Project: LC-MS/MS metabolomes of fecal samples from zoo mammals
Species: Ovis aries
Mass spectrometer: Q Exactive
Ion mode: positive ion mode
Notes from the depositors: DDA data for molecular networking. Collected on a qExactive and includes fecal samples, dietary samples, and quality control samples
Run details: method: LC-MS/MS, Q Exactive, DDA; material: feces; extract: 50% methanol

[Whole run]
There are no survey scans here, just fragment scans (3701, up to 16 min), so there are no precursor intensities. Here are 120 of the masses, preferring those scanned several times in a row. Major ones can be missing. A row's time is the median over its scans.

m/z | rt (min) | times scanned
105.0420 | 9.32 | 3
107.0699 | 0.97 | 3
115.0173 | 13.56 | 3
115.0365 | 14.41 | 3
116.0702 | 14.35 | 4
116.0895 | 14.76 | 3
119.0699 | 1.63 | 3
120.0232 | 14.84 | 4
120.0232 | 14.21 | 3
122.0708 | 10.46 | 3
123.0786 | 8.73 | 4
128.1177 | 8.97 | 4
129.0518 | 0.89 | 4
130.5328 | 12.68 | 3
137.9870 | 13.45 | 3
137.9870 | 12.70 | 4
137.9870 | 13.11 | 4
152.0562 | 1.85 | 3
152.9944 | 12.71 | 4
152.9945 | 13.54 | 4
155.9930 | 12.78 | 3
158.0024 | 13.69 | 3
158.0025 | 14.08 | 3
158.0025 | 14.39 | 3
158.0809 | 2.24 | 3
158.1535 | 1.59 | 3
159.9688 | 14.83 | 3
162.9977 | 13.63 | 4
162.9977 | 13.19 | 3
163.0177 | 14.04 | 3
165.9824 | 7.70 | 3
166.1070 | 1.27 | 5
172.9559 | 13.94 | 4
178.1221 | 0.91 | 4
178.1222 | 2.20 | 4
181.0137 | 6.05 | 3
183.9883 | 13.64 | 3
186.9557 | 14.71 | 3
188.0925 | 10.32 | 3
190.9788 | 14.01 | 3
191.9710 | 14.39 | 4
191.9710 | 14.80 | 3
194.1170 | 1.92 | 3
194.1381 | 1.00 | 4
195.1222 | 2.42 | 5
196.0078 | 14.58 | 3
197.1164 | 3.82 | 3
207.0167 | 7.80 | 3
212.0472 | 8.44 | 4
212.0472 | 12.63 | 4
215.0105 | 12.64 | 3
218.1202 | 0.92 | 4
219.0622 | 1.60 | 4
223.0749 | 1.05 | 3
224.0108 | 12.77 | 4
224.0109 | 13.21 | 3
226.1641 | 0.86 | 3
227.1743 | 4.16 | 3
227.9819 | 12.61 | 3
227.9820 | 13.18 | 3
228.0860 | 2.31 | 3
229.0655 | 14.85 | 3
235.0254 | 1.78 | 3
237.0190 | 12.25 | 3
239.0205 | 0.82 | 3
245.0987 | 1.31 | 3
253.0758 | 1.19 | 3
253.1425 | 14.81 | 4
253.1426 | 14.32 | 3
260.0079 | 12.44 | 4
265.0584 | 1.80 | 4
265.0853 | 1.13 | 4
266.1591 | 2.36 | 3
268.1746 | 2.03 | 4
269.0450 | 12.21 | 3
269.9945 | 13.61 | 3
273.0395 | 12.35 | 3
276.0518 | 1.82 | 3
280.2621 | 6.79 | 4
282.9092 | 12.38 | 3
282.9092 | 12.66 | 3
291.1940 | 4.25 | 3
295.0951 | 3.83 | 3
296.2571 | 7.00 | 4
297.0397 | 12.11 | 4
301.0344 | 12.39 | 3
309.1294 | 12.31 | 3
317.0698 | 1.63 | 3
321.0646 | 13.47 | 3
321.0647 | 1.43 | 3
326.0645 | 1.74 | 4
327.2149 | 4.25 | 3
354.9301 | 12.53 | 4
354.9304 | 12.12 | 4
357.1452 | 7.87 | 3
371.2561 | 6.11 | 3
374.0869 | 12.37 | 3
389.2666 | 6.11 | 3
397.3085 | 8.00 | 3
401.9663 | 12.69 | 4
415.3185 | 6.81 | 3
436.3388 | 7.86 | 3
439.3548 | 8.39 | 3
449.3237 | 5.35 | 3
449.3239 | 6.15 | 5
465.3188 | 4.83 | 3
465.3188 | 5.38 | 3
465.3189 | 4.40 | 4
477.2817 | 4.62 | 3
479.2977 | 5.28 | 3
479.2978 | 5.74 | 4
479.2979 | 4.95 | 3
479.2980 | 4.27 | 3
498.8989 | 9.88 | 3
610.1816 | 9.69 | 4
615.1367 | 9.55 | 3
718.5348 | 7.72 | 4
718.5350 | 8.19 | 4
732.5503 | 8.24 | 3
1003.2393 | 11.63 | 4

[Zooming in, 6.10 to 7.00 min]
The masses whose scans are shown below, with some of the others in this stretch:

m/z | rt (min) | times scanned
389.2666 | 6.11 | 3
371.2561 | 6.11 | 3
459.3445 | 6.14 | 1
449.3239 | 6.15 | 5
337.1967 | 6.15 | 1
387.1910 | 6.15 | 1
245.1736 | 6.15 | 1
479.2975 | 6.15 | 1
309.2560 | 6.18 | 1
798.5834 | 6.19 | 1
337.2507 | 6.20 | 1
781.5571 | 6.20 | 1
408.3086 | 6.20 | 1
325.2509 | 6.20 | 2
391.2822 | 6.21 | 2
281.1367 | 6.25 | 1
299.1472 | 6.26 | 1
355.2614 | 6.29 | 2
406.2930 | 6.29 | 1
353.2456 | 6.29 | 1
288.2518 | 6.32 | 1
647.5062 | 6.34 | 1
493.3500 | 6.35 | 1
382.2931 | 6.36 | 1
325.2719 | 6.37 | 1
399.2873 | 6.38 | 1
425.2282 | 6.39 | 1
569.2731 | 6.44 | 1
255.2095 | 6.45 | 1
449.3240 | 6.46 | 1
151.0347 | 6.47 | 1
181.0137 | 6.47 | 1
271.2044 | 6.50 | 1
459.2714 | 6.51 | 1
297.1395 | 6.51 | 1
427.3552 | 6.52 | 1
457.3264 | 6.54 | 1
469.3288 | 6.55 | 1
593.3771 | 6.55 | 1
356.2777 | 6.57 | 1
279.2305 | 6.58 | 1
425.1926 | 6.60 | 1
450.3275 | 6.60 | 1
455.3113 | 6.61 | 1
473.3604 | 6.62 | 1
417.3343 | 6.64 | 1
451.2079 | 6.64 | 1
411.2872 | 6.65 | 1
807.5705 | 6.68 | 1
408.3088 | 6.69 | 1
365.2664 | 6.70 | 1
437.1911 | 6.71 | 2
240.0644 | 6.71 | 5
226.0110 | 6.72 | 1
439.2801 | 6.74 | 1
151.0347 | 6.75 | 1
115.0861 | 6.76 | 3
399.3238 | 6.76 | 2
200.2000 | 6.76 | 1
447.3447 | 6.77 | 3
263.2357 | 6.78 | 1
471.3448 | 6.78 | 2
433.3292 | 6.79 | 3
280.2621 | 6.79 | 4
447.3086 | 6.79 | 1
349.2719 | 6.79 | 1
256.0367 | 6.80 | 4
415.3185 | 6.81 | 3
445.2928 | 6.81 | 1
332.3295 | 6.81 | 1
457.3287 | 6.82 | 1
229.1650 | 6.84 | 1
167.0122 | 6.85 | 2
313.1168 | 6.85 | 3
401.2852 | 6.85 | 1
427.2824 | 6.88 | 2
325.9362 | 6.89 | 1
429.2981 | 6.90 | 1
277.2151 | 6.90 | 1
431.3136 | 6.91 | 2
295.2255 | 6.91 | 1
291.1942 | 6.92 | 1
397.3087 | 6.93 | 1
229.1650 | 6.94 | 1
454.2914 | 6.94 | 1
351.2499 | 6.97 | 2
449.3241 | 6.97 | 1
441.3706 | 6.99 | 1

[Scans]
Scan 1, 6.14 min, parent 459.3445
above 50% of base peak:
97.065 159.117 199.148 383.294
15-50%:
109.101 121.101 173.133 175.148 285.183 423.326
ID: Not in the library, but it fragments like Alisol B 23-acetate (CC(=O)OC(CC(C)C1=C2CC(O)C3C4(C)CCC(=O)C(C)(C)C4CCC3(C)C2(C)CC1)C1OC1(C)C) offset by -56.0262 = -C3H4O. (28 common, 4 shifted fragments) That gives C29H46O4 ([M+H]+). The scaffold is a hypothesis.
Fragment ions:
m/z 97.065 C6H9O+
m/z 109.101 C8H13+
m/z 121.101 C9H13+
m/z 159.117 C12H15+
m/z 173.133 C13H17+
m/z 175.148 C13H19+
m/z 199.148 C15H19+

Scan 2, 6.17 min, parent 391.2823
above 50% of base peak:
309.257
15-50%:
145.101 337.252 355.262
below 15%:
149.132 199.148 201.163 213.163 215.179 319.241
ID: 12-Ketolithocholic acid, C24H38O4, [M+H]+, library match (level 2). SMILES CC(CCC(=O)O)C1CCC2C3CCC4CC(O)CCC4(C)C3CC(=O)C12C.
Fragment ions:
m/z 145.101 C11H13+
m/z 149.132 C11H17+
m/z 199.148 C15H19+
m/z 201.163 C15H21+
m/z 213.163 C16H21+
m/z 215.179 C16H23+
m/z 309.257 C23H33+
m/z 319.241 C24H31+
m/z 337.252 C24H33O+ (3 H2O lost)
m/z 355.262 C24H35O2+ (2 H2O lost)

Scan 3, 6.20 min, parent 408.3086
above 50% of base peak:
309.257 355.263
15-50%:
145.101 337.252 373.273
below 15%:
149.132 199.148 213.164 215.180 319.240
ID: Elutes with scan 2, and together they fit one molecule, C24H38O4, as [M+H]+ there and [M+NH4]+ here. So this ion is probably C24H42NO4+.
Fragment ions:
m/z 145.101 C11H13+
m/z 149.132 C11H17+
m/z 213.164 C16H21+
m/z 215.180 C16H23+
m/z 309.257 C23H33+
m/z 337.252 C24H33O+
m/z 355.263 C24H35O2+ (2 H2O + NH3 lost)
m/z 373.273 C24H37O3+ (H2O + NH3 lost)

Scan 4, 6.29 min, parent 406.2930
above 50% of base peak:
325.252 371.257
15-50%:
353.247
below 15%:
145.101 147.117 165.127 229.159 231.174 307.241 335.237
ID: Ion formula C24H40NO4+; adduct and structure open. (p = 1.00).
Fragment ions:
m/z 145.101 C11H13+
m/z 147.117 C11H15+
m/z 165.127 C11H17O+
m/z 307.241 C23H31+
m/z 325.252 C23H33O+
m/z 335.237 C24H31O+
m/z 353.247 C24H33O2+ (2 H2O + NH3 lost)
m/z 371.257 C24H35O3+ (H2O + NH3 lost)

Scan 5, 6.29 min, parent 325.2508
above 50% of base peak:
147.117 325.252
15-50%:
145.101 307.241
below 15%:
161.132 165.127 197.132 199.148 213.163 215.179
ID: Ion formula C23H33O+; adduct and structure open. (p = 0.99).
Fragment ions:
m/z 145.101 C11H13+
m/z 147.117 C11H15+
m/z 161.132 C12H17+
m/z 165.127 C11H17O+
m/z 197.132 C15H17+
m/z 199.148 C15H19+
m/z 213.163 C16H21+
m/z 215.179 C16H23+
m/z 307.241 C23H31+ (H2O lost)
m/z 325.252 precursor

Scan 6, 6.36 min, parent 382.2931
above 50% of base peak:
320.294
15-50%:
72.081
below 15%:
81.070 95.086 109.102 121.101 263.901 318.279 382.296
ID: Ion formula C22H40NO4+; adduct and structure open. (p = 0.98).
Fragment ions:
m/z 72.081 C4H10N+
m/z 318.279 C21H36NO+ (CH2O2 + H2O lost)
m/z 320.294 C21H38NO+ (CH2O3 lost)
m/z 382.296 precursor

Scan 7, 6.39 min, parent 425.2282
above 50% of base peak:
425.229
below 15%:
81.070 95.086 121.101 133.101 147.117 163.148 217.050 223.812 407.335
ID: Likely formula C24H34O5 ([M+Na]+, ion C24H34NaO5+). (p = 0.83).
Fragment ions:
m/z 81.070 C6H9+
m/z 95.086 C7H11+
m/z 121.101 C9H13+
m/z 133.101 C10H13+
m/z 147.117 C11H15+
m/z 163.148 C12H19+
m/z 217.050 C12H9O4+
m/z 425.229 precursor

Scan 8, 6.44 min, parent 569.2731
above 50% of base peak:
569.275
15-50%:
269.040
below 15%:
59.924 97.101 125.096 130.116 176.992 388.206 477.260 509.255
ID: Losses from the precursor: C2H4O2 to 509.255. Fragments with one fitting formula: 125.096 C8H13O+, 97.101 C7H13+.

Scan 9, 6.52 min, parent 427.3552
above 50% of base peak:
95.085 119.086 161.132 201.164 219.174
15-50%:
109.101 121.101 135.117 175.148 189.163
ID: Ion formula C29H47O2+; adduct and structure open. (p = 1.00).
Fragment ions:
m/z 95.085 C7H11+
m/z 109.101 C8H13+
m/z 119.086 C9H11+
m/z 121.101 C9H13+
m/z 135.117 C10H15+
m/z 161.132 C12H17+
m/z 175.148 C13H19+
m/z 189.163 C14H21+
m/z 201.164 C15H21+
m/z 219.174 C15H23O+

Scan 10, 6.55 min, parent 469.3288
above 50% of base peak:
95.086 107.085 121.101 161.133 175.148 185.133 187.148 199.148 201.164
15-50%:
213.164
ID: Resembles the [M+H-H2O]+ spectrum of Asiatic Acid (CC1CCC2(C(=O)O)CCC3(C)C(=CCC4C5(C)CC(O)C(O)C(C)(CO)C5CCC43C)C2C1C, m/z 471.3469); the precursor differs by -H2. 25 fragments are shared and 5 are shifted. That gives C30H45O4+. Treat the relationship as a lead only.
Fragment ions:
m/z 95.086 C7H11+
m/z 107.085 C8H11+
m/z 121.101 C9H13+
m/z 161.133 C12H17+
m/z 175.148 C13H19+
m/z 185.133 C14H17+
m/z 187.148 C14H19+
m/z 199.148 C15H19+
m/z 201.164 C15H21+
m/z 213.164 C16H21+

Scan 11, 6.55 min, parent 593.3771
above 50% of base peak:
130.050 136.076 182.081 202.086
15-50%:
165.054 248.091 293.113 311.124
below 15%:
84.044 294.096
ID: Best ion formula, uncertain: C32H53N2O8+. (p = 0.86).
Fragment ions:
m/z 84.044 C4H6NO+
m/z 130.050 C5H8NO3+
m/z 136.076 C8H10NO+
m/z 165.054 C9H9O3+
m/z 182.081 C9H12NO3+
m/z 202.086 C12H12NO2+
m/z 248.091 C13H14NO4+
m/z 293.113 C14H17N2O5+
m/z 294.096 C14H16NO6+
m/z 311.124 C14H19N2O6+

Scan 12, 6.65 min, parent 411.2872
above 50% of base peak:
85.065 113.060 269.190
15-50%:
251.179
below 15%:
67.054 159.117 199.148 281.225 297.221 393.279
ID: Ion formula C27H39O3+; adduct and structure open. (p = 1.00). Likely class: Steroids and steroid derivatives.
Fragment ions:
m/z 67.054 C5H7+
m/z 85.065 C5H9O+
m/z 113.060 C6H9O2+
m/z 159.117 C12H15+
m/z 199.148 C15H19+
m/z 251.179 C19H23+
m/z 269.190 C19H25O+
m/z 297.221 C21H29O+
m/z 393.279 C27H37O2+ (H2O lost)

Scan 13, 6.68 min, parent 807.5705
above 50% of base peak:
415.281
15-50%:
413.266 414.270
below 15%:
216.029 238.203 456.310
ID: Ion formula C48H80NaO8+; adduct and structure open. (p = 0.96). Likely class: Steroids and steroid derivatives.
Fragment ions:
m/z 413.266 C24H38NaO4+
m/z 415.281 C24H40NaO4+

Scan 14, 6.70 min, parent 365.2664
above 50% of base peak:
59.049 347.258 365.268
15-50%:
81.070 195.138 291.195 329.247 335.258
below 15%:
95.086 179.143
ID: Ion formula C22H37O4+; adduct and structure open. (p = 0.98).
Fragment ions:
m/z 59.049 C3H7O+
m/z 81.070 C6H9+
m/z 95.086 C7H11+
m/z 179.143 C12H19O+
m/z 195.138 C12H19O2+
m/z 291.195 C18H27O3+ (C4H10O lost)
m/z 329.247 C22H33O2+ (2 H2O lost)
m/z 335.258 C21H35O3+ (CH2O lost)
m/z 347.258 C22H35O3+ (H2O lost)
m/z 365.268 precursor

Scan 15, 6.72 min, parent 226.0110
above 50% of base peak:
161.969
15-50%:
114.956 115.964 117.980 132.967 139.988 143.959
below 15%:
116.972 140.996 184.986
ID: Likely inorganic or metal-containing ion. (p = 0.80)

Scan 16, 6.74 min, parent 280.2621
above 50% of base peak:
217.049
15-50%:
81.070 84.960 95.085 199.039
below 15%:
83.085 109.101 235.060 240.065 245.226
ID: Best ion formula, uncertain: C18H34NO+. This ion alone may not settle the call. Much of the strong signal is not assigned to this ion.

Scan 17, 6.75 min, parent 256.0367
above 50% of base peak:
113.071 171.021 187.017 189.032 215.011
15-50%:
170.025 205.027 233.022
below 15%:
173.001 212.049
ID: Fragments with one fitting formula: 113.071 C5H9N2O+.

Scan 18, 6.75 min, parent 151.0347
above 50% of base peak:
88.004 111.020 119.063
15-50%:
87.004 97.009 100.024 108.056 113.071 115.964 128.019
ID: Unassigned.

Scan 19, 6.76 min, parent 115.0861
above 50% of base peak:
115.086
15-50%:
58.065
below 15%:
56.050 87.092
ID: Likely formula C5H10N2O ([M+H]+, ion C5H11N2O+). (p = 0.90).
Candidates for C5H10N2O [M+H]+, with the chance of each:
1,3-Dimethyl-2-imidazolidinone, CN1CCN(C)C1=O 34%
1-methylpiperazin-2-one, CN1CCNCC1=O 7%
something else 59%
Fragment ions:
m/z 56.050 C3H6N+ (C2H5NO lost)
m/z 58.065 C3H8N+ (C2H3NO lost)
m/z 87.092 C4H11N2+ (CO lost)
m/z 115.086 precursor

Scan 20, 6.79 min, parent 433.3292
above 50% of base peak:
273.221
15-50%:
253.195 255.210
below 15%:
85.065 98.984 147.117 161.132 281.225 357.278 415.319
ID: Ion formula C27H45O4+; adduct and structure open. (p = 0.95).
Fragment ions:
m/z 85.065 C5H9O+
m/z 147.117 C11H15+
m/z 161.132 C12H17+
m/z 255.210 C19H27+
m/z 273.221 C19H29O+
m/z 357.278 C24H37O2+ (C3H8O2 lost)
m/z 415.319 C27H43O3+ (H2O lost)

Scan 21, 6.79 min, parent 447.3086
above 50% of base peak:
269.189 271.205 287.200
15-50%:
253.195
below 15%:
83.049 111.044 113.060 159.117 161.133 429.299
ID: Ion formula C27H43O5+; adduct and structure open. (p = 1.00).
Fragment ions:
m/z 83.049 C5H7O+
m/z 111.044 C6H7O2+
m/z 113.060 C6H9O2+
m/z 159.117 C12H15+
m/z 161.133 C12H17+
m/z 253.195 C19H25+
m/z 269.189 C19H25O+
m/z 271.205 C19H27O+
m/z 287.200 C19H27O2+
m/z 429.299 C27H41O4+ (H2O lost)

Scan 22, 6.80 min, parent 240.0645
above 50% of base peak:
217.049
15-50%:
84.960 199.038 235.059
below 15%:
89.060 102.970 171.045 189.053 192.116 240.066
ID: Probably not a sample metabolite as such: calcium adduct ion, CaC8H14N3O3+. (p = 0.84)

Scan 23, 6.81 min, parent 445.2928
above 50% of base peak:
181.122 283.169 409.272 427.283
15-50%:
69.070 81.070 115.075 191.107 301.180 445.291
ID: Ion formula C27H41O5+; adduct and structure open. (p = 1.00).
Fragment ions:
m/z 69.070 C5H9+
m/z 81.070 C6H9+
m/z 115.075 C6H11O2+
m/z 181.122 C11H17O2+
m/z 191.107 C12H15O2+
m/z 283.169 C19H23O2+
m/z 301.180 C19H25O3+
m/z 409.272 C27H37O3+ (2 H2O lost)
m/z 427.283 C27H39O4+ (H2O lost)
m/z 445.291 precursor

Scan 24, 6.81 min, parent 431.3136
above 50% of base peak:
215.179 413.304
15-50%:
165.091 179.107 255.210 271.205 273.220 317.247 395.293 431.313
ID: Ion formula C27H43O4+; adduct and structure open. (p = 1.00).
Fragment ions:
m/z 165.091 C10H13O2+
m/z 179.107 C11H15O2+
m/z 215.179 C16H23+
m/z 255.210 C19H27+
m/z 271.205 C19H27O+
m/z 273.220 C19H29O+
m/z 317.247 C21H33O2+
m/z 395.293 C27H39O2+ (2 H2O lost)
m/z 413.304 C27H41O3+ (H2O lost)
m/z 431.313 precursor

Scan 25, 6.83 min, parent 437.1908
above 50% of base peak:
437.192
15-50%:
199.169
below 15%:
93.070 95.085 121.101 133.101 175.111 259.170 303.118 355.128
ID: [M+Na]+ of C24H30O6; a weak lead is Eplerenone, COC(=O)C1CC2=CC(=O)CCC2(C)C23OC2CC2(C)C(CCC24CCC(=O)O4)C13 or something close to it. (p = 0.60).
Candidates for C24H30O6 [M+Na]+, with the chance of each:
Eplerenone, COC(=O)C1CC2=CC(=O)CCC2(C)C23OC2CC2(C)C(CCC24CCC(=O)O4)C13 39%
something else 61%
Fragment ions:
m/z 93.070 C7H9+
m/z 95.085 C7H11+
m/z 121.101 C9H13+
m/z 133.101 C10H13+
m/z 199.169 C12H23O2+
m/z 437.192 precursor

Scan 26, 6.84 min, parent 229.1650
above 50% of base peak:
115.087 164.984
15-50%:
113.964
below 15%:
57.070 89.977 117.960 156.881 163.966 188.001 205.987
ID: Ion formula C10H21N4O2+; adduct and structure open. (p = 0.99).
Fragment ions:
m/z 57.070 C4H9+
m/z 115.087 C5H11N2O+

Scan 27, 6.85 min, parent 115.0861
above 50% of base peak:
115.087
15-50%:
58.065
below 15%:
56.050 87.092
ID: Likely formula C5H10N2O ([M+H]+, ion C5H11N2O+). (p = 0.90).
Candidates for C5H10N2O [M+H]+, with the chance of each:
1,3-Dimethyl-2-imidazolidinone, CN1CCN(C)C1=O 34%
1-methylpiperazin-2-one, CN1CCNCC1=O 7%
something else 59%
Fragment ions:
m/z 56.050 C3H6N+ (C2H5NO lost)
m/z 58.065 C3H8N+ (C2H3NO lost)
m/z 87.092 C4H11N2+ (CO lost)
m/z 115.087 precursor

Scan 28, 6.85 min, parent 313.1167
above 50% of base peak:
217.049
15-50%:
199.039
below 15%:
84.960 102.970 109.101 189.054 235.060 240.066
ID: Formula candidates: C17H17N2O4+, score 0.87. The first would be C17H16N2O4 as [M+H]+. Assuming C17H17N2O4+: peaks explained: 240.066 C14H10NO3+, 217.049 C12H9O4+, 199.039 C12H7O3+.

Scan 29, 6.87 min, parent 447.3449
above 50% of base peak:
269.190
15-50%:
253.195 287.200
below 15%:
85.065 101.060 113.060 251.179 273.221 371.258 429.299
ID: Ion formula C28H47O4+; adduct and structure open. A better scan would help confirm this. Much of the strong signal is not assigned to this ion.

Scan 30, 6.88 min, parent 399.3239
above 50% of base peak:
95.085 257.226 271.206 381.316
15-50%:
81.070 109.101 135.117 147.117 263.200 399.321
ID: Ion formula C27H43O2+; adduct and structure open. (p = 1.00). Likely class: Steroids and steroid derivatives.
Fragment ions:
m/z 81.070 C6H9+
m/z 95.085 C7H11+
m/z 109.101 C8H13+
m/z 135.117 C10H15+
m/z 147.117 C11H15+
m/z 257.226 C19H29+
m/z 263.200 C17H27O2+
m/z 271.206 C19H27O+
m/z 381.316 C27H41O+ (H2O lost)
m/z 399.321 precursor

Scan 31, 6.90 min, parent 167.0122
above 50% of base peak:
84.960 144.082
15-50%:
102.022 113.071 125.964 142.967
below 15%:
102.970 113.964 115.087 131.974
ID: Likely inorganic or metal-containing ion. A better scan would help confirm this. (p = 0.78)

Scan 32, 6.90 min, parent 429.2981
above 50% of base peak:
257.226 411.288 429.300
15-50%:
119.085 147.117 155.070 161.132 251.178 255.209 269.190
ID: Ion formula C27H41O4+; adduct and structure open. (p = 1.00).
Fragment ions:
m/z 119.085 C9H11+
m/z 147.117 C11H15+
m/z 155.070 C8H11O3+
m/z 161.132 C12H17+
m/z 251.178 C19H23+
m/z 257.226 C19H29+
m/z 269.190 C19H25O+
m/z 411.288 C27H39O3+ (H2O lost)
m/z 429.300 precursor

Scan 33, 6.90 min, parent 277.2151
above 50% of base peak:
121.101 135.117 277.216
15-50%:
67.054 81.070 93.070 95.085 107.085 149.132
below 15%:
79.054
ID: Ion formula C18H29O2+; adduct and structure open. (p = 1.00).
Fragment ions:
m/z 67.054 C5H7+
m/z 79.054 C6H7+
m/z 81.070 C6H9+
m/z 93.070 C7H9+
m/z 95.085 C7H11+
m/z 107.085 C8H11+
m/z 121.101 C9H13+
m/z 135.117 C10H15+
m/z 149.132 C11H17+
m/z 277.216 precursor

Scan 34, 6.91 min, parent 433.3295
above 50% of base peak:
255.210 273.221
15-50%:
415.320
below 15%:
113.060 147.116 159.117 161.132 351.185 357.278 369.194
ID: [M+H]+ of C27H44O4; a weak lead is Barbourgenin, CC1C2C(CC3C4CCC5CC(O)CCC5(C)C4CCC32C)OC12CCC(CO)CO2 or something close to it. (p = 0.51).
Candidates for C27H44O4 [M+H]+, with the chance of each:
Barbourgenin, CC1C2C(CC3C4CCC5CC(O)CCC5(C)C4CCC32C)OC12CCC(CO)CO2 5%
CC1C2C(CC3C4CCC5CC(O)CCC5(C)C4CCC32C)OC12CCC(C)(O)CO2 5%
CC1COC2(OC3CC4C5CCC6CC(O)CCC6(C)C5CCC4(C)C3C2C)C(O)C1 4%
CC1COC(C2(O)OC3CC4C5CCC6CC(O)CCC6(C)C5CCC4(C)C3C2C)C1 3%
something else 83%
Fragment ions:
m/z 113.060 C6H9O2+
m/z 147.116 C11H15+
m/z 161.132 C12H17+
m/z 255.210 C19H27+
m/z 273.221 C19H29O+
m/z 415.320 C27H43O3+ (H2O lost)

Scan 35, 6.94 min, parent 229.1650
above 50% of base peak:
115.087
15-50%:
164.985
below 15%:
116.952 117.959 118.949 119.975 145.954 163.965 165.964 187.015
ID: Ion formula C10H21N4O2+; adduct and structure open. (p = 0.99).
Fragment ions:
m/z 115.087 C5H11N2O+

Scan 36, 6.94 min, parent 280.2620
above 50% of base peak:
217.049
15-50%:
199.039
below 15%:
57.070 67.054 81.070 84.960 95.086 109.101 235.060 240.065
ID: Best ion formula, uncertain: C18H34NO+. The call may need more than this one scan. Much of the strong signal is not assigned to this ion.

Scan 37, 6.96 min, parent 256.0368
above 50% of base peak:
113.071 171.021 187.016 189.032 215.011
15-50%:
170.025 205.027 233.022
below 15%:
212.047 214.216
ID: Fragments with one fitting formula: 113.071 C5H9N2O+.

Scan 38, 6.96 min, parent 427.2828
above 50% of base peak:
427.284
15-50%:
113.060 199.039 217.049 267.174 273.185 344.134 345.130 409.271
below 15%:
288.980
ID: Best ion formula, uncertain: C27H39O4+. (p = 0.83).
Fragment ions:
m/z 113.060 C6H9O2+
m/z 199.039 C12H7O3+
m/z 217.049 C12H9O4+
m/z 267.174 C19H23O+
m/z 273.185 C18H25O2+
m/z 427.284 precursor

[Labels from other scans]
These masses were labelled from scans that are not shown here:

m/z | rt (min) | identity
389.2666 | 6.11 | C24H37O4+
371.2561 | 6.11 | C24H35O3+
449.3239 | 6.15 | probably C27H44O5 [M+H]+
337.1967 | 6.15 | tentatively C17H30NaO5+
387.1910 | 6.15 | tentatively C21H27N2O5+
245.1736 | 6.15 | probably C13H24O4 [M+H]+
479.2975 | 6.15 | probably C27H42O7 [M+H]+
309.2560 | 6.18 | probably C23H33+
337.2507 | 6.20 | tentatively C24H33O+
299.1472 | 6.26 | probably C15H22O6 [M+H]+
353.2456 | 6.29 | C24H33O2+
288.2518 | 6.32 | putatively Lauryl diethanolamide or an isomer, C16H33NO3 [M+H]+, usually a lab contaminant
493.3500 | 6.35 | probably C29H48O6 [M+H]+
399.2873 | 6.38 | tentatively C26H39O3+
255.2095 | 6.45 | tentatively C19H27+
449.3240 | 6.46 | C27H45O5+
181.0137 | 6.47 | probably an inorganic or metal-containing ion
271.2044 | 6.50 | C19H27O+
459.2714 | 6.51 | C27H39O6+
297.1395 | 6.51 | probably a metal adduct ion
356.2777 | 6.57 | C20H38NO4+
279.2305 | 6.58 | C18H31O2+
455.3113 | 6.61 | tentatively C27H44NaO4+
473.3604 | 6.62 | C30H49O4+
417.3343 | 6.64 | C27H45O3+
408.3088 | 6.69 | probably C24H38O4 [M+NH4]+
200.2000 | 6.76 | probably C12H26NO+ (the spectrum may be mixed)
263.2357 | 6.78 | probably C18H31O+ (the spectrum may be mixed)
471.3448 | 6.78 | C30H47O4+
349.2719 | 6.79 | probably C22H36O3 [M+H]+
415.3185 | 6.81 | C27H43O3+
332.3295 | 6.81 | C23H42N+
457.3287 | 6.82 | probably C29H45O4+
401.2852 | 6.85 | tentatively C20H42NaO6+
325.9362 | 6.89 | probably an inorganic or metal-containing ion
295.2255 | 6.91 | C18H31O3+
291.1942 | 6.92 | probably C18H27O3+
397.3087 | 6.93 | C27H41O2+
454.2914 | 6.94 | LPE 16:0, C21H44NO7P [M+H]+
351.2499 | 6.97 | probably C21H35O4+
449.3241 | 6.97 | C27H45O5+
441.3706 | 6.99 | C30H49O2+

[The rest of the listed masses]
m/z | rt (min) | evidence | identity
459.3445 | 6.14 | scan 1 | probably C29H46O4 [M+H]+
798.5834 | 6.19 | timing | probably [2M+NH4]+ of the molecule that gives 391.2822 (putatively 12-Ketolithocholic acid)
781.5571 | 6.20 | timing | probably [2M+H]+ of the molecule that gives 391.2822 (putatively 12-Ketolithocholic acid)
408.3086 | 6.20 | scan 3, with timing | probably [M+NH4]+ of the molecule that gives 391.2822 (putatively 12-Ketolithocholic acid)
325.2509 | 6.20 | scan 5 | C23H33O+
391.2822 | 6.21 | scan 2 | putatively 12-Ketolithocholic acid, C24H38O4 [M+H]+
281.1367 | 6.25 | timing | probably [M+H-H2O]+ of the molecule that gives 299.1472 (C15H22O6)
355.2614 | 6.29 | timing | probably [M+H-2H2O]+ of the molecule that gives 391.2822 (putatively 12-Ketolithocholic acid)
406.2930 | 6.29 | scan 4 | C24H40NO4+
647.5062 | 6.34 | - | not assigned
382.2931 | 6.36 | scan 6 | C22H40NO4+
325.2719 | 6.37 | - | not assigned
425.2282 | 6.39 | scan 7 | probably C24H34O5 [M+Na]+
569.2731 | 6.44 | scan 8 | not assigned
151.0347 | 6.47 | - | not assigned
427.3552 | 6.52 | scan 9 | C29H47O2+
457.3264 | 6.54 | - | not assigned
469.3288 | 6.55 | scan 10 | C30H45O4+
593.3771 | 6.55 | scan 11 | tentatively C32H53N2O8+
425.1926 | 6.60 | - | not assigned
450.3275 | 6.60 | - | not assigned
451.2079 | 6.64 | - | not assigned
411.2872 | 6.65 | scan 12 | C27H39O3+
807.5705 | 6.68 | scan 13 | C48H80NaO8+
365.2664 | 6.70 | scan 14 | C22H37O4+
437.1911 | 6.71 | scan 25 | tentatively Eplerenone or an isomer, C24H30O6 [M+Na]+
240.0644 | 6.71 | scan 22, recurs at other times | probably a calcium adduct ion (perhaps background, or a peak's tail)
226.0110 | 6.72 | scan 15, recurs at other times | probably an inorganic or metal-containing ion (perhaps background, or a peak's tail)
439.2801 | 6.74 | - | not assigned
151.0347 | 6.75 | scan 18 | not assigned
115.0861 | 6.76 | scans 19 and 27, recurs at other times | probably C5H10N2O [M+H]+ (perhaps background, or a peak's tail)
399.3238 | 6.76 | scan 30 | C27H43O2+
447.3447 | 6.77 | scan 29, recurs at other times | probably C28H47O4+ (the spectrum may be mixed) (perhaps background, or a peak's tail)
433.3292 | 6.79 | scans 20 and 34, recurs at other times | tentatively Barbourgenin or an isomer, C27H44O4 [M+H]+ (perhaps background, or a peak's tail)
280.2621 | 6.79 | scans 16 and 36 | tentatively C18H34NO+ (the spectrum may be mixed)
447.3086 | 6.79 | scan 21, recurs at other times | C27H43O5+ (perhaps background, or a peak's tail)
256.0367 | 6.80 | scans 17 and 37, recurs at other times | not assigned (perhaps background, or a peak's tail)
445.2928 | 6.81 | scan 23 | C27H41O5+
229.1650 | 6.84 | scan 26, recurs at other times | C10H21N4O2+ (perhaps background, or a peak's tail)
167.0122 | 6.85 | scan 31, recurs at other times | probably an inorganic or metal-containing ion (perhaps background, or a peak's tail)
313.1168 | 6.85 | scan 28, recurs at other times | not assigned (perhaps background, or a peak's tail)
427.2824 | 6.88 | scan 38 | tentatively C27H39O4+
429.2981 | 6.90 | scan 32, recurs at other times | C27H41O4+ (perhaps background, or a peak's tail)
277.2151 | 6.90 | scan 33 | C18H29O2+
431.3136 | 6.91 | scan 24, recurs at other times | C27H43O4+ (perhaps background, or a peak's tail)
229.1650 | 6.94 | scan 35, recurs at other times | C10H21N4O2+ (perhaps background, or a peak's tail)

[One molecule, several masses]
- At 6.21 min, 5 masses probably come from one molecule, putatively 12-Ketolithocholic acid (C24H38O4): 391.2822 [M+H]+, 408.3086 [M+NH4]+, 355.2614 [M+H-2H2O]+, 781.5571 [2M+H]+ and 798.5834 [2M+NH4]+.
- At 6.26 min, 2 masses probably come from one molecule, C15H22O6: 299.1472 [M+H]+ and 281.1367 [M+H-H2O]+.